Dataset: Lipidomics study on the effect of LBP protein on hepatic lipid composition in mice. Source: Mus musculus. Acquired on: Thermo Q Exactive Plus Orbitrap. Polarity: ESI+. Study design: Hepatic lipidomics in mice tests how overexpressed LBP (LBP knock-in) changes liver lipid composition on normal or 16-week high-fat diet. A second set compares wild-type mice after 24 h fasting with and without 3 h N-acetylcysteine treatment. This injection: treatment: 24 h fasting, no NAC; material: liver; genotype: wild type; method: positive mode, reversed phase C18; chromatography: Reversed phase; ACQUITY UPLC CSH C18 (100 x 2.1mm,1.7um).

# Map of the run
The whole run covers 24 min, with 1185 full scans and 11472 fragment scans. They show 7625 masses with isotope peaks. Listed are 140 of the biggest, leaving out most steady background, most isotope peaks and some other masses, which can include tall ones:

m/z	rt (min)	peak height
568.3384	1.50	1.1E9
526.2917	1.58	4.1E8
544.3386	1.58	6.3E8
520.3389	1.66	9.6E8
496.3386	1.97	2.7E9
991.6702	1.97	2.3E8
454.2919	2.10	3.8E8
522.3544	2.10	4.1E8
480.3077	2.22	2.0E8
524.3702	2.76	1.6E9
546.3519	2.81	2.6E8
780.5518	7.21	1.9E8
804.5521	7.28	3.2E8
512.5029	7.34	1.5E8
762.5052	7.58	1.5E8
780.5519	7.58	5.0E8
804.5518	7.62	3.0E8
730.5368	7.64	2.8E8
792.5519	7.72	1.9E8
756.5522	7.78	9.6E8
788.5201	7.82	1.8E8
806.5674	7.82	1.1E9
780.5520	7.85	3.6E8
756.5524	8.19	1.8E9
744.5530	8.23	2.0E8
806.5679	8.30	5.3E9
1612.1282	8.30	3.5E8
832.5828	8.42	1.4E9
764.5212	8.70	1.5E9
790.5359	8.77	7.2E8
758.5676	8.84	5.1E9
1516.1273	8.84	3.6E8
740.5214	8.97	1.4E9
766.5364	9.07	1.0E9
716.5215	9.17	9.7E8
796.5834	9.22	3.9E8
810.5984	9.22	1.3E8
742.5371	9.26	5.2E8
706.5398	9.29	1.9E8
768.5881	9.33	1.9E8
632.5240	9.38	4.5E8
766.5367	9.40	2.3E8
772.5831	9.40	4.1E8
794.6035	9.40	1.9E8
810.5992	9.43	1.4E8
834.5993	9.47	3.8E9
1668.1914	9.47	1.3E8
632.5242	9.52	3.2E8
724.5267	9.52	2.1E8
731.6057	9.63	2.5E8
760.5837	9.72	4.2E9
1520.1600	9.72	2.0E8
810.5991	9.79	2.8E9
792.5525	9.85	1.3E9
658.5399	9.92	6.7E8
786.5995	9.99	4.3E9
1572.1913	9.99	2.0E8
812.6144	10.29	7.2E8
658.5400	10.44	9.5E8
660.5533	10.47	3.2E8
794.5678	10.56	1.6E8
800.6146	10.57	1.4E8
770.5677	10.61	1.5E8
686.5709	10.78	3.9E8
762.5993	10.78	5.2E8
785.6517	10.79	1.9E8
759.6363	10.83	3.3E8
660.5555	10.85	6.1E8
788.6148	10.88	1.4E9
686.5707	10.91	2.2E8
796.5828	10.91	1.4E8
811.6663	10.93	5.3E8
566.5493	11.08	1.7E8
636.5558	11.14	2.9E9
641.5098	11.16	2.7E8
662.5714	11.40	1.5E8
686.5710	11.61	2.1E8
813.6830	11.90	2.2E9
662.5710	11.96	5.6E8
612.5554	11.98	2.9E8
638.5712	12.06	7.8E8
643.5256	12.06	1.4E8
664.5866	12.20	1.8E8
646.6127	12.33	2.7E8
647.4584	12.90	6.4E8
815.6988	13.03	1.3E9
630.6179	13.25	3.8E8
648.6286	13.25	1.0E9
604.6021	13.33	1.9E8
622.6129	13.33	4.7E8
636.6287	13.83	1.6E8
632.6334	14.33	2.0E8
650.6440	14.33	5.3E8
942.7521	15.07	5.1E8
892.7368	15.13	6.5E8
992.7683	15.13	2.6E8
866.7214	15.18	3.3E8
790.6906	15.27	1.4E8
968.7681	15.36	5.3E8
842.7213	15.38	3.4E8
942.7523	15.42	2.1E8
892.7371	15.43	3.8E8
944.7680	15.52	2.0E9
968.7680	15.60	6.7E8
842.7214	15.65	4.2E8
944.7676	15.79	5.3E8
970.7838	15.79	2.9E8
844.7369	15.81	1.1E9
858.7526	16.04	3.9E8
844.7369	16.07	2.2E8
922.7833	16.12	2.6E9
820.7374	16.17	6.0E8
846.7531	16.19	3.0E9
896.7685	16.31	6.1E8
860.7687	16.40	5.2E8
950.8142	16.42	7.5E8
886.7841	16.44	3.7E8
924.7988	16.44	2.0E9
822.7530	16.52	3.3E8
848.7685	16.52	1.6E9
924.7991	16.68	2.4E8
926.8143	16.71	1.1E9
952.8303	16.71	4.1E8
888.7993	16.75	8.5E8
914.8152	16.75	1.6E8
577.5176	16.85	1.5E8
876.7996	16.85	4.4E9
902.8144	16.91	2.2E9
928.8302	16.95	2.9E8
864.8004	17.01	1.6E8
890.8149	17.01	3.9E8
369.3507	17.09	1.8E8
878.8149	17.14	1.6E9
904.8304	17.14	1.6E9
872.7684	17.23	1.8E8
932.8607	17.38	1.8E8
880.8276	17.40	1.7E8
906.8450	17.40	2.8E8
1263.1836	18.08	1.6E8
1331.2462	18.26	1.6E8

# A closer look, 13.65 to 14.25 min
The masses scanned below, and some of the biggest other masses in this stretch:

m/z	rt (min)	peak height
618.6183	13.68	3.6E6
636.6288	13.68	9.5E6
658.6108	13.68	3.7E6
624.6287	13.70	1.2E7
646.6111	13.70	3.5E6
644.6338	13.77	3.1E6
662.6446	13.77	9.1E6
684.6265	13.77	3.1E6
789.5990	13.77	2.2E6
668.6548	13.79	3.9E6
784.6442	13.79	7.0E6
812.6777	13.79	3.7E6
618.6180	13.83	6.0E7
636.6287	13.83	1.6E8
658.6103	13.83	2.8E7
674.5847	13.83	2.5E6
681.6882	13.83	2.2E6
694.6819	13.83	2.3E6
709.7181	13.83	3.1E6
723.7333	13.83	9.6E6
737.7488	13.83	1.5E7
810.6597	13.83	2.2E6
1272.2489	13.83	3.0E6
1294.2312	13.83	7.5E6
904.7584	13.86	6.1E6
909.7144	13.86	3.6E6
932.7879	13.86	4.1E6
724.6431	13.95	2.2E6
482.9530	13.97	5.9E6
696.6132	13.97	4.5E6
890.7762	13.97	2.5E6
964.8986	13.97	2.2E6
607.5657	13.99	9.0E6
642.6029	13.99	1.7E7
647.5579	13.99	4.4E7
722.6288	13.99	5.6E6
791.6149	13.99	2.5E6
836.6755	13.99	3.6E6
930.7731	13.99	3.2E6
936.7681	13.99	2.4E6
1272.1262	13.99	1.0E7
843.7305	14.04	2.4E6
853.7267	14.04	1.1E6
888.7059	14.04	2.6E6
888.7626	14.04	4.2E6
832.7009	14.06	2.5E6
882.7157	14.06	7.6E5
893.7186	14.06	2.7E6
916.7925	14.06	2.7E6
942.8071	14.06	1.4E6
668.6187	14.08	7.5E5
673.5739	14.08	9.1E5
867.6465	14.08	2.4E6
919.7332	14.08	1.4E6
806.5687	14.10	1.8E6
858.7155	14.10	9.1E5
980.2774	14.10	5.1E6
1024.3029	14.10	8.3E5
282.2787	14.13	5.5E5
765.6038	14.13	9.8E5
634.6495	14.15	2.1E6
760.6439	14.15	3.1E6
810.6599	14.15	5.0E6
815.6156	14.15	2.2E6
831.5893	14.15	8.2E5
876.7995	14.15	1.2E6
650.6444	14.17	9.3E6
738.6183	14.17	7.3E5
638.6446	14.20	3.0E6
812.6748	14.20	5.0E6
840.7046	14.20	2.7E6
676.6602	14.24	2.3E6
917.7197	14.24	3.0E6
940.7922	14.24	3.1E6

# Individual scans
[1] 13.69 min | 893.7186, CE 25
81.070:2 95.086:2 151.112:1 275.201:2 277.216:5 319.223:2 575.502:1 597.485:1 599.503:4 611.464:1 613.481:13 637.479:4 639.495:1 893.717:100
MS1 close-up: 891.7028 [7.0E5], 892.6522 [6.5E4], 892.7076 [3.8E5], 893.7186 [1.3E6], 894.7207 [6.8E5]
Best ion formula, uncertain: C55H98NaO7+.
Peaks: 893.717 = C55H98NaO7+ (precursor); 639.495 = C39H68NaO5+; 637.479 = C39H66NaO5+; 611.464 = C37H64NaO5+; 597.485 = C37H66NaO4+; 575.502 = C35H68NaO4+; 275.201 = C18H27O2+; 151.112 = C10H15O+; 95.086 = C7H11+; 81.070 = C6H9+

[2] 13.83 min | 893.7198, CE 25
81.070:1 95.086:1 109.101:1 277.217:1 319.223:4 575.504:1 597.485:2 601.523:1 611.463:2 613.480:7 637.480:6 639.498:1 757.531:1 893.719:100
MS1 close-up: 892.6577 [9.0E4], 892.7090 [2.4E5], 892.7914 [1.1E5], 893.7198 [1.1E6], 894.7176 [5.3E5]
Best ion formula, uncertain: C55H98NaO7+.
Peaks: 893.719 = C55H98NaO7+ (precursor); 637.480 = C39H66NaO5+; 613.480 = C37H66NaO5+; 601.523 = C39H69O4+; 597.485 = C37H66NaO4+; 277.217 = C18H29O2+; 109.101 = C8H13+; 95.086 = C7H11+; 81.070 = C6H9+

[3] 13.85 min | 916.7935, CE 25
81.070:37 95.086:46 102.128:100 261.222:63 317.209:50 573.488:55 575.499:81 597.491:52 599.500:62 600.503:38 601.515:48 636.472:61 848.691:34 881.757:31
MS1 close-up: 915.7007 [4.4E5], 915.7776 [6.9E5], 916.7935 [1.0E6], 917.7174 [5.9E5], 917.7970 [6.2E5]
Best ion formula, uncertain: C57H106NO7+. This spectrum alone may not be enough to confirm it.
Peaks: 881.757 = C57H101O6+; 600.503 = C38H66NO4+; 573.488 = C37H65O4+; 261.222 = C18H29O+; 95.086 = C7H11+; 81.070 = C6H9+

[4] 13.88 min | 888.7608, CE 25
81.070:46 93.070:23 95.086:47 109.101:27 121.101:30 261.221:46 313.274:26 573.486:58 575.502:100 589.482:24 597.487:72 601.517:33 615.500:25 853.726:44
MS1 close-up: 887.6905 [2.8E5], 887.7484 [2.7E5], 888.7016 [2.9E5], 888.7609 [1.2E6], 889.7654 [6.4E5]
The ion is C55H102NO7+. Likely class: Glycerolipids.
Peaks: 853.726 = C55H97O6+; 615.500 = C39H67O5+; 589.482 = C37H65O5+; 313.274 = C19H37O3+; 261.221 = C18H29O+; 121.101 = C9H13+; 109.101 = C8H13+; 95.086 = C7H11+; 93.070 = C7H9+; 81.070 = C6H9+

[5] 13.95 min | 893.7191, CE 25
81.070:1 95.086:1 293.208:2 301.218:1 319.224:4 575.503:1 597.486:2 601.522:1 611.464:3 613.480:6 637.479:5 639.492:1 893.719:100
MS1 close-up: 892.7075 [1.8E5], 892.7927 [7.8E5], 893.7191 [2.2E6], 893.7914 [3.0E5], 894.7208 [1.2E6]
Best ion formula, uncertain: C55H98NaO7+.
Peaks: 893.719 = C55H98NaO7+ (precursor); 637.479 = C39H66NaO5+; 613.480 = C37H66NaO5+; 611.464 = C37H64NaO5+; 601.522 = C39H69O4+; 597.486 = C37H66NaO4+; 319.224 = C18H32NaO3+; 293.208 = C16H30NaO3+; 95.086 = C7H11+; 81.070 = C6H9+

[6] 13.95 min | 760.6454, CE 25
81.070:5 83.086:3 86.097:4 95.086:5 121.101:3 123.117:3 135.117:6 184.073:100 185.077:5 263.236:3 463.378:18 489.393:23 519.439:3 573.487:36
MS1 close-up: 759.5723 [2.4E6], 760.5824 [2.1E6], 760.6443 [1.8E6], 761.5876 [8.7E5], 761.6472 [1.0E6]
Low-mass fragments fit 135.117 C10H15+, 95.086 C7H11+. The spectrum may be mixed.

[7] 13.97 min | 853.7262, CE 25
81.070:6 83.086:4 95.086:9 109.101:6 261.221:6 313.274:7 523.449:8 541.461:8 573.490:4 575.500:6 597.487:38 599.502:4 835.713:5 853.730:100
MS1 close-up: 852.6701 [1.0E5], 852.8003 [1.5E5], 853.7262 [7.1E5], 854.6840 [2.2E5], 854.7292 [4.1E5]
The ion is C55H97O6+.
Peaks: 853.730 = C55H97O6+ (precursor); 599.502 = C39H67O4+; 597.487 = C39H65O4+; 573.490 = C37H65O4+; 541.461 = C36H61O3+; 313.274 = C19H37O3+; 261.221 = C18H29O+; 109.101 = C8H13+; 95.086 = C7H11+; 83.086 = C6H11+; 81.070 = C6H9+

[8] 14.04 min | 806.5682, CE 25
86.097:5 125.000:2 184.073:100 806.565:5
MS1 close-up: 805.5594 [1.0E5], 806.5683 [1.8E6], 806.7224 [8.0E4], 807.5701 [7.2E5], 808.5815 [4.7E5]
[M+H]+ of PC 38:6, C46H80NO8P.
Peaks: 806.565 = C46H81NO8P+ (precursor); 184.073 = C5H15NO4P+; 86.097 = C5H12N+

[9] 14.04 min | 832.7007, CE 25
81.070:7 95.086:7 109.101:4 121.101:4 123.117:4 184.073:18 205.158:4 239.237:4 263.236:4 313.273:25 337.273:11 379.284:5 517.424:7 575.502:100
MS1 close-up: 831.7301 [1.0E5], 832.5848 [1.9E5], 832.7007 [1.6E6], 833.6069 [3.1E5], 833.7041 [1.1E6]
Low-mass fragments fit 95.086 C7H11+, 81.070 C6H9+.

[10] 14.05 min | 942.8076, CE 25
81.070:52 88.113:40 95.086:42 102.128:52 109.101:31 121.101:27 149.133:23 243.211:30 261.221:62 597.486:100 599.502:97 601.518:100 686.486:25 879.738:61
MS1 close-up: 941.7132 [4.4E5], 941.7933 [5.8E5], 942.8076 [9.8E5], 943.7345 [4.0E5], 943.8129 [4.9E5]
Best ion formula, uncertain: C59H108NO7+.
Peaks: 601.518 = C39H69O4+; 599.502 = C39H67O4+; 597.486 = C39H65O4+; 261.221 = C18H29O+; 243.211 = C18H27+; 149.133 = C11H17+; 121.101 = C9H13+; 109.101 = C8H13+; 95.086 = C7H11+; 81.070 = C6H9+

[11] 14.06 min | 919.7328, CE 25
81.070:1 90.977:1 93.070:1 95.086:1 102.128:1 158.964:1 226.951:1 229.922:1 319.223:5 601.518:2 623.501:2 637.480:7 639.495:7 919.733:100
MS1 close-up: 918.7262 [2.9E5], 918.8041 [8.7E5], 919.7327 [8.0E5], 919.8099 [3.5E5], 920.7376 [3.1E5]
Best ion formula, uncertain: C57H100NaO7+.
Peaks: 919.733 = C57H100NaO7+ (precursor); 639.495 = C39H68NaO5+; 637.480 = C39H66NaO5+; 623.501 = C39H68NaO4+; 95.086 = C7H11+; 93.070 = C7H9+; 81.070 = C6H9+

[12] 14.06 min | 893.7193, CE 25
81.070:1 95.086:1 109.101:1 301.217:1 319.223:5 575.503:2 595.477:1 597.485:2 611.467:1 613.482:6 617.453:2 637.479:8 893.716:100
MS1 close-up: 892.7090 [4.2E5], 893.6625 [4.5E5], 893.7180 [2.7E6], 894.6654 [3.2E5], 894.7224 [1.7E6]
Low-mass fragments fit 109.101 C8H13+, 95.086 C7H11+, 81.070 C6H9+.

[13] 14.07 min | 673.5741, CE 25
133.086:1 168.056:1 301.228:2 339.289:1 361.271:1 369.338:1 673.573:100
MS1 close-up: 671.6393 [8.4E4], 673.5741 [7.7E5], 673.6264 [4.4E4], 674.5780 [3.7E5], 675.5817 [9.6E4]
Best ion formula, uncertain: C41H78NaO5+. Another ion of the same compound would help confirm this.
Peaks: 673.573 = C41H78NaO5+ (precursor); 369.338 = C23H45O3+; 361.271 = C21H38NaO3+

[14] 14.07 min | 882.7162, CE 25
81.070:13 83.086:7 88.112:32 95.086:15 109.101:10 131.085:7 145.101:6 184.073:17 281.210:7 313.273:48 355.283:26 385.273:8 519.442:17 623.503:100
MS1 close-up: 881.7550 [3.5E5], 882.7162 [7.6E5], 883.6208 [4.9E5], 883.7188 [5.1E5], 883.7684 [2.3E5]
Low-mass fragments fit 145.101 C11H13+, 131.085 C10H11+, 109.101 C8H13+, 95.086 C7H11+, 88.112 C5H14N+, 83.086 C6H11+, 81.070 C6H9+.

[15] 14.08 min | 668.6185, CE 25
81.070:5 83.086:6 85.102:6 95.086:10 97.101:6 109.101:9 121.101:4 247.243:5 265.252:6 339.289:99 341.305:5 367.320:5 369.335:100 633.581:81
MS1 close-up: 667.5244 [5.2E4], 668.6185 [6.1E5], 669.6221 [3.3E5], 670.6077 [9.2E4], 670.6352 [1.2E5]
Fragments are those of a diacylglycerol. Mass fits DG 18:1_20:0, C41H78O5, as [M+NH4]+. Double-bond positions are not determined.
Peaks: 633.581 = C41H77O4+; 369.335 = C23H45O3+; 367.320 = C23H43O3+; 341.305 = C21H41O3+; 339.289 = C21H39O3+; 247.243 = C18H31+; 121.101 = C9H13+; 109.101 = C8H13+; 97.101 = C7H13+; 95.086 = C7H11+; 85.102 = C6H13+; 83.086 = C6H11+; 81.070 = C6H9+

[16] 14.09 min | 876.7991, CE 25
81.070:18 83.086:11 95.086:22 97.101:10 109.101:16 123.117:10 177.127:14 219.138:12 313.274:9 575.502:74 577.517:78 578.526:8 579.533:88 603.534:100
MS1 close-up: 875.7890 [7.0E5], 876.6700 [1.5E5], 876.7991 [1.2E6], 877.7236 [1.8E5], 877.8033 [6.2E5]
[M+NH4]+ of TG 52:2, C55H102O6 (rule-based lipid annotation).
Peaks: 603.534 = C39H71O4+; 575.502 = C37H67O4+; 313.274 = C19H37O3+; 219.138 = C14H19O2+; 177.127 = C12H17O+; 123.117 = C9H15+; 109.101 = C8H13+; 97.101 = C7H13+; 95.086 = C7H11+; 83.086 = C6H11+; 81.070 = C6H9+

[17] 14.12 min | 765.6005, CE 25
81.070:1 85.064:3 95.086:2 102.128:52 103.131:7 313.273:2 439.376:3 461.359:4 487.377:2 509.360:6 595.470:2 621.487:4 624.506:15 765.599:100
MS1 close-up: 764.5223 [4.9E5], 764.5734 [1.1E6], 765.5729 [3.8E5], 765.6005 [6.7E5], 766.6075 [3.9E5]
The ion is C47H82NaO6+. Another ion of the same compound would help confirm this.

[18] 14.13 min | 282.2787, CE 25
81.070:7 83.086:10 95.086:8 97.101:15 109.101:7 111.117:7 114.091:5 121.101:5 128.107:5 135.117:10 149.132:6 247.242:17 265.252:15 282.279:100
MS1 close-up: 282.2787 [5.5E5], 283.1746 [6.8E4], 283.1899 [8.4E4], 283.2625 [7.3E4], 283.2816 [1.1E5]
The ion is C18H36NO+. Likely class: Fatty Acyls.
Peaks: 282.279 = C18H36NO+ (precursor); 247.242 = C18H31+; 149.132 = C11H17+; 135.117 = C10H15+; 128.107 = C7H14NO+; 121.101 = C9H13+; 114.091 = C6H12NO+; 111.117 = C8H15+; 109.101 = C8H13+; 97.101 = C7H13+; 95.086 = C7H11+; 83.086 = C6H11+; 81.070 = C6H9+

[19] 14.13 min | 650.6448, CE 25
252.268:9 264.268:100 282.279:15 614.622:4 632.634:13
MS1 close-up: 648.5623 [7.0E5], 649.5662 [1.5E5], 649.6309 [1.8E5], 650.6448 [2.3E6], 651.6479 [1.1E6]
The fragments point to ceramide: Cer 18:1;O2/24:0, C42H83NO3, [M+H]+. Double-bond positions are not determined.
Peaks: 632.634 = C42H82NO2+; 282.279 = C18H36NO+; 264.268 = C18H34N+; 252.268 = C17H34N+

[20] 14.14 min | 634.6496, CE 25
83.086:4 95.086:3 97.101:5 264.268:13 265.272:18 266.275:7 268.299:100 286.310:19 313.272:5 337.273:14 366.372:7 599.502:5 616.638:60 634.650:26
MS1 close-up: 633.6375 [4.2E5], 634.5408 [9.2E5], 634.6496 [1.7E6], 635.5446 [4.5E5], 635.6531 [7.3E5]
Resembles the [M+H-H2O]+ spectrum of Cer 42:2;O2 (m/z 630.6184); the precursor differs by +H4. (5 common, 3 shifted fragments) Ion formula C42H84NO2+. Treat the relationship as a lead only.
Peaks: 634.650 = C42H84NO2+ (precursor); 616.638 = C42H82NO+; 286.310 = C18H40NO+; 268.299 = C18H38N+; 264.268 = C18H34N+

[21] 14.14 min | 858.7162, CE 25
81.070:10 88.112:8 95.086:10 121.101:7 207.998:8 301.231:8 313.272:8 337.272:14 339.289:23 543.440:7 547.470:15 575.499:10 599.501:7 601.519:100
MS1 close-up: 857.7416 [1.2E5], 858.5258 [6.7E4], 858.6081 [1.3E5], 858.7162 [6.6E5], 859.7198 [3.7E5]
Best ion formula, uncertain: C53H96NO7+.
Peaks: 601.519 = C39H69O4+; 543.440 = C35H59O4+; 339.289 = C21H39O3+; 121.101 = C9H13+; 95.086 = C7H11+; 81.070 = C6H9+

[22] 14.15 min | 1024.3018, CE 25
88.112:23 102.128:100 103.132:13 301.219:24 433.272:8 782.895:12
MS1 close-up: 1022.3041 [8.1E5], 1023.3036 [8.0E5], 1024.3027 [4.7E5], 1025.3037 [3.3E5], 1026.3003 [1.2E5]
Low-mass fragments fit 102.128 C6H16N+, 88.112 C5H14N+.

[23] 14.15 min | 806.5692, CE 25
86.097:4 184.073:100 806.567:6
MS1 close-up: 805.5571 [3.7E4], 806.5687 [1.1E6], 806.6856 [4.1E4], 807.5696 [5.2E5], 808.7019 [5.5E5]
[M+H]+ of PC 38:6, C46H80NO8P.
Peaks: 806.567 = C46H81NO8P+ (precursor); 184.073 = C5H15NO4P+; 86.097 = C5H12N+

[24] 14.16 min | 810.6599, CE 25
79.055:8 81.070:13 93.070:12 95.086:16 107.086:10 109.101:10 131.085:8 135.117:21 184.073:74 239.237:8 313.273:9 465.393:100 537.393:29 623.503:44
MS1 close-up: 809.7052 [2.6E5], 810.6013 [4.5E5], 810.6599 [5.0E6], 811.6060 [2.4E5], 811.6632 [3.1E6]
[M+NH4]+ of TG 48:7, C51H84O6 (rule-based lipid annotation).
Peaks: 623.503 = C41H67O4+; 537.393 = C35H53O4+; 465.393 = C29H53O4+; 313.273 = C19H37O3+; 239.237 = C16H31O+; 135.117 = C10H15+; 131.085 = C10H11+; 109.101 = C8H13+; 107.086 = C8H11+; 95.086 = C7H11+; 93.070 = C7H9+; 81.070 = C6H9+; 79.055 = C6H7+

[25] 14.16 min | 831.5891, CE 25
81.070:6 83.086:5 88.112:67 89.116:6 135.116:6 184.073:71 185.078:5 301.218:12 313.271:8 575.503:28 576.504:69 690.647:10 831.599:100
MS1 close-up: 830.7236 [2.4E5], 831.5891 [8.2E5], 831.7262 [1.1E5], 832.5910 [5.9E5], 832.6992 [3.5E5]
Elutes with scan 24, and together they fit one molecule, C51H84O6, as [M+NH4]+ there and [M+K]+ here. Going by this scan only: Low-mass fragments fit 88.112 C5H14N+, 83.086 C6H11+, 81.070 C6H9+.

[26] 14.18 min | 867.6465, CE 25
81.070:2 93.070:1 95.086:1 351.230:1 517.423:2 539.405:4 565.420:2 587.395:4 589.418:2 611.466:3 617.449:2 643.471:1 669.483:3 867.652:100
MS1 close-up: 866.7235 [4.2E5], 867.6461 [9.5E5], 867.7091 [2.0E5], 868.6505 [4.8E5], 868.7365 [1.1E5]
Best ion formula, uncertain: C55H88NaO6+. A better scan would help confirm this.
Peaks: 867.652 = C55H88NaO6+ (precursor); 517.423 = C31H58NaO4+; 351.230 = C22H32NaO2+; 95.086 = C7H11+; 93.070 = C7H9+; 81.070 = C6H9+

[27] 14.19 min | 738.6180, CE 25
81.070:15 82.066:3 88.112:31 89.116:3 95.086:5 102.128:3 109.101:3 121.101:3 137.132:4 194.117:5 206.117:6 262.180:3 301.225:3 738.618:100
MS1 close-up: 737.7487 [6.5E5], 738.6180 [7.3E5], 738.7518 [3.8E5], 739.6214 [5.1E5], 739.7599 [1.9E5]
Ranked ion formulas (unconfirmed): C51H80NO2+ 0.33. Low-mass fragments fit 137.132 C10H17+, 121.101 C9H13+, 109.101 C8H13+, 102.128 C6H16N+, 95.086 C7H11+, 88.112 C5H14N+, 81.070 C6H9+.

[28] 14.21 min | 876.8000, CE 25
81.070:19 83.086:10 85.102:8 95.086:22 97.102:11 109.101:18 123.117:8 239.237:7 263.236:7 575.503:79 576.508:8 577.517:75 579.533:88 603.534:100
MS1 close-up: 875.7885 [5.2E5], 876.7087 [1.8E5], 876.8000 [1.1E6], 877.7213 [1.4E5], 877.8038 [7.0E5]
Lipid: TG 52:2 (C55H102O6, [M+NH4]+). Sum composition; the individual chains are not resolved.
Peaks: 603.534 = C39H71O4+; 579.533 = C37H71O4+; 575.503 = C37H67O4+; 239.237 = C16H31O+; 123.117 = C9H15+; 109.101 = C8H13+; 97.102 = C7H13+; 95.086 = C7H11+; 85.102 = C6H13+; 83.086 = C6H11+; 81.070 = C6H9+

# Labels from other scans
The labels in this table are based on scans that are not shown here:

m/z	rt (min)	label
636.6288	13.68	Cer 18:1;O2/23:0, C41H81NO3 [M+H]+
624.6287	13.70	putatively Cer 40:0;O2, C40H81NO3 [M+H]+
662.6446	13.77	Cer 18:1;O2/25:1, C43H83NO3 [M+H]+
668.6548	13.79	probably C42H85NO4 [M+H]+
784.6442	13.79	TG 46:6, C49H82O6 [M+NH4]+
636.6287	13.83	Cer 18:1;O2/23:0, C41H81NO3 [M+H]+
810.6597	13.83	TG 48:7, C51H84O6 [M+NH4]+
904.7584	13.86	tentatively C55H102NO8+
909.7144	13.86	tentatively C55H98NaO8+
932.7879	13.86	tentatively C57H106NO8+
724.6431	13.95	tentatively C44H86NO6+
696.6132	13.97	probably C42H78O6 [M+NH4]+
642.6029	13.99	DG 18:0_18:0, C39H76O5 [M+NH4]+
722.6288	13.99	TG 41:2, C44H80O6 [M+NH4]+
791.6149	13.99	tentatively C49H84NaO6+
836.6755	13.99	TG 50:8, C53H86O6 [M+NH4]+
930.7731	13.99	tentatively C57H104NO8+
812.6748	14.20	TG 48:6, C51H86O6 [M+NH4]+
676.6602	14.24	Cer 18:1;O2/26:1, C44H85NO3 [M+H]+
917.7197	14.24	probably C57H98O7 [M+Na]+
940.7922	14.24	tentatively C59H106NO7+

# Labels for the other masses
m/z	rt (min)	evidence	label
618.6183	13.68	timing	probably [M+H-H2O]+ of the molecule that gives 636.6288 (Cer 18:1;O2/23:0)
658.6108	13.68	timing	probably [M+Na]+ of the molecule that gives 636.6288 (Cer 18:1;O2/23:0)
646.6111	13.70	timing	probably [M+Na]+ of the molecule that gives 624.6287 (putatively Cer 40:0;O2)
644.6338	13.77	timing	probably [M+H-H2O]+ of the molecule that gives 662.6446 (Cer 18:1;O2/25:1)
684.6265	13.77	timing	probably [M+Na]+ of the molecule that gives 662.6446 (Cer 18:1;O2/25:1)
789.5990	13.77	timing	probably [M+Na]+ of the molecule that gives 784.6442 (TG 46:6)
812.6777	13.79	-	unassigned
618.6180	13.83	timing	probably [M+H-H2O]+ of the molecule that gives 636.6287 (Cer 18:1;O2/23:0)
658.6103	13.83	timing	probably [M+Na]+ of the molecule that gives 636.6287 (Cer 18:1;O2/23:0)
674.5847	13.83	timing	probably [M+K]+ of the molecule that gives 636.6287 (Cer 18:1;O2/23:0)
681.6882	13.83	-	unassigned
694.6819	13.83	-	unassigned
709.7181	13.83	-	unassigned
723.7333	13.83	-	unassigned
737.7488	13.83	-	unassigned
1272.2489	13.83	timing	probably [2M+H]+ of the molecule that gives 636.6287 (Cer 18:1;O2/23:0)
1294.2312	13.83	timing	probably [2M+Na]+ of the molecule that gives 636.6287 (Cer 18:1;O2/23:0)
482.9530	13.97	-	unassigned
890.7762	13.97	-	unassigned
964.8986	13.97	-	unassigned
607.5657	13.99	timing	probably [M+H-H2O]+ of the molecule that gives 642.6029 (DG 18:0_18:0)
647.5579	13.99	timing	probably [M+Na]+ of the molecule that gives 642.6029 (DG 18:0_18:0)
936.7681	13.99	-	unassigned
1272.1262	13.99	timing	probably [2M+Na]+ of the molecule that gives 642.6029 (DG 18:0_18:0)
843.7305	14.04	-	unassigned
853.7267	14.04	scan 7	C55H97O6+
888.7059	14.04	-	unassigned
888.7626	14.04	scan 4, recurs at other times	C55H102NO7+ (perhaps background, or a peak's tail)
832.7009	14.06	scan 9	unassigned
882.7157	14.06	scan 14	unassigned
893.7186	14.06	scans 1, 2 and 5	tentatively C55H98NaO7+
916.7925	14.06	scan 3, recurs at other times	tentatively C57H106NO7+ (perhaps background, or a peak's tail)
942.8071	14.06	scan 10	tentatively C59H108NO7+
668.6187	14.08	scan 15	DG 18:1_20:0, C41H78O5 [M+NH4]+
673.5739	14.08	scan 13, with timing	probably [M+Na]+ of the molecule that gives 668.6187 (DG 18:1_20:0)
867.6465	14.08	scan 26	tentatively C55H88NaO6+
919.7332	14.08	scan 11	tentatively C57H100NaO7+
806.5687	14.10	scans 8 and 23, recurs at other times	PC 38:6, C46H80NO8P [M+H]+ (perhaps background, or a peak's tail)
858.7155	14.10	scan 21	tentatively C53H96NO7+
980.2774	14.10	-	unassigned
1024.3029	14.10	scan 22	unassigned
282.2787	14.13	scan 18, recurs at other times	C18H36NO+ (perhaps background, or a peak's tail)
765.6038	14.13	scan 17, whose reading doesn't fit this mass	unassigned
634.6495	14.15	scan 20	C42H84NO2+
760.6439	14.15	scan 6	unassigned
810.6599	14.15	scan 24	TG 48:7, C51H84O6 [M+NH4]+
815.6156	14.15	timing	probably [M+Na]+ of the molecule that gives 810.6599 (TG 48:7)
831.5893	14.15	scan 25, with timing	probably [M+K]+ of the molecule that gives 810.6599 (TG 48:7)
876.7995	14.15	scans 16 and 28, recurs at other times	TG 52:2, C55H102O6 [M+NH4]+ (perhaps background, or a peak's tail)
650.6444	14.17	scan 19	Cer 18:1;O2/24:0, C42H83NO3 [M+H]+
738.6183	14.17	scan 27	unassigned
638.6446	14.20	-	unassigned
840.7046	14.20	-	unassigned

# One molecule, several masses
- At 13.68 min, 3 masses probably come from one molecule, Cer 18:1;O2/23:0 (C41H81NO3): 636.6288 [M+H]+, 658.6108 [M+Na]+ and 618.6183 [M+H-H2O]+.
- At 13.70 min, 2 masses probably come from one molecule, putatively Cer 40:0;O2 (C40H81NO3): 624.6287 [M+H]+ and 646.6111 [M+Na]+.
- At 13.77 min, 3 masses probably come from one molecule, Cer 18:1;O2/25:1 (C43H83NO3): 662.6446 [M+H]+, 684.6265 [M+Na]+ and 644.6338 [M+H-H2O]+.
- At 13.79 min, 2 masses probably come from one molecule, TG 46:6 (C49H82O6): 784.6442 [M+NH4]+ and 789.5990 [M+Na]+.
- At 13.83 min, 6 masses probably come from one molecule, Cer 18:1;O2/23:0 (C41H81NO3): 636.6287 [M+H]+, 658.6103 [M+Na]+, 674.5847 [M+K]+, 618.6180 [M+H-H2O]+, 1272.2489 [2M+H]+ and 1294.2312 [2M+Na]+.
- At 13.99 min, 4 masses probably come from one molecule, DG 18:0_18:0 (C39H76O5): 642.6029 [M+NH4]+, 647.5579 [M+Na]+, 607.5657 [M+H-H2O]+ and 1272.1262 [2M+Na]+.
- At 14.08 min, 2 masses probably come from one molecule, DG 18:1_20:0 (C41H78O5): 668.6187 [M+NH4]+ and 673.5739 [M+Na]+.
- At 14.15 min, 3 masses probably come from one molecule, TG 48:7 (C51H84O6): 810.6599 [M+NH4]+, 815.6156 [M+Na]+ and 831.5893 [M+K]+.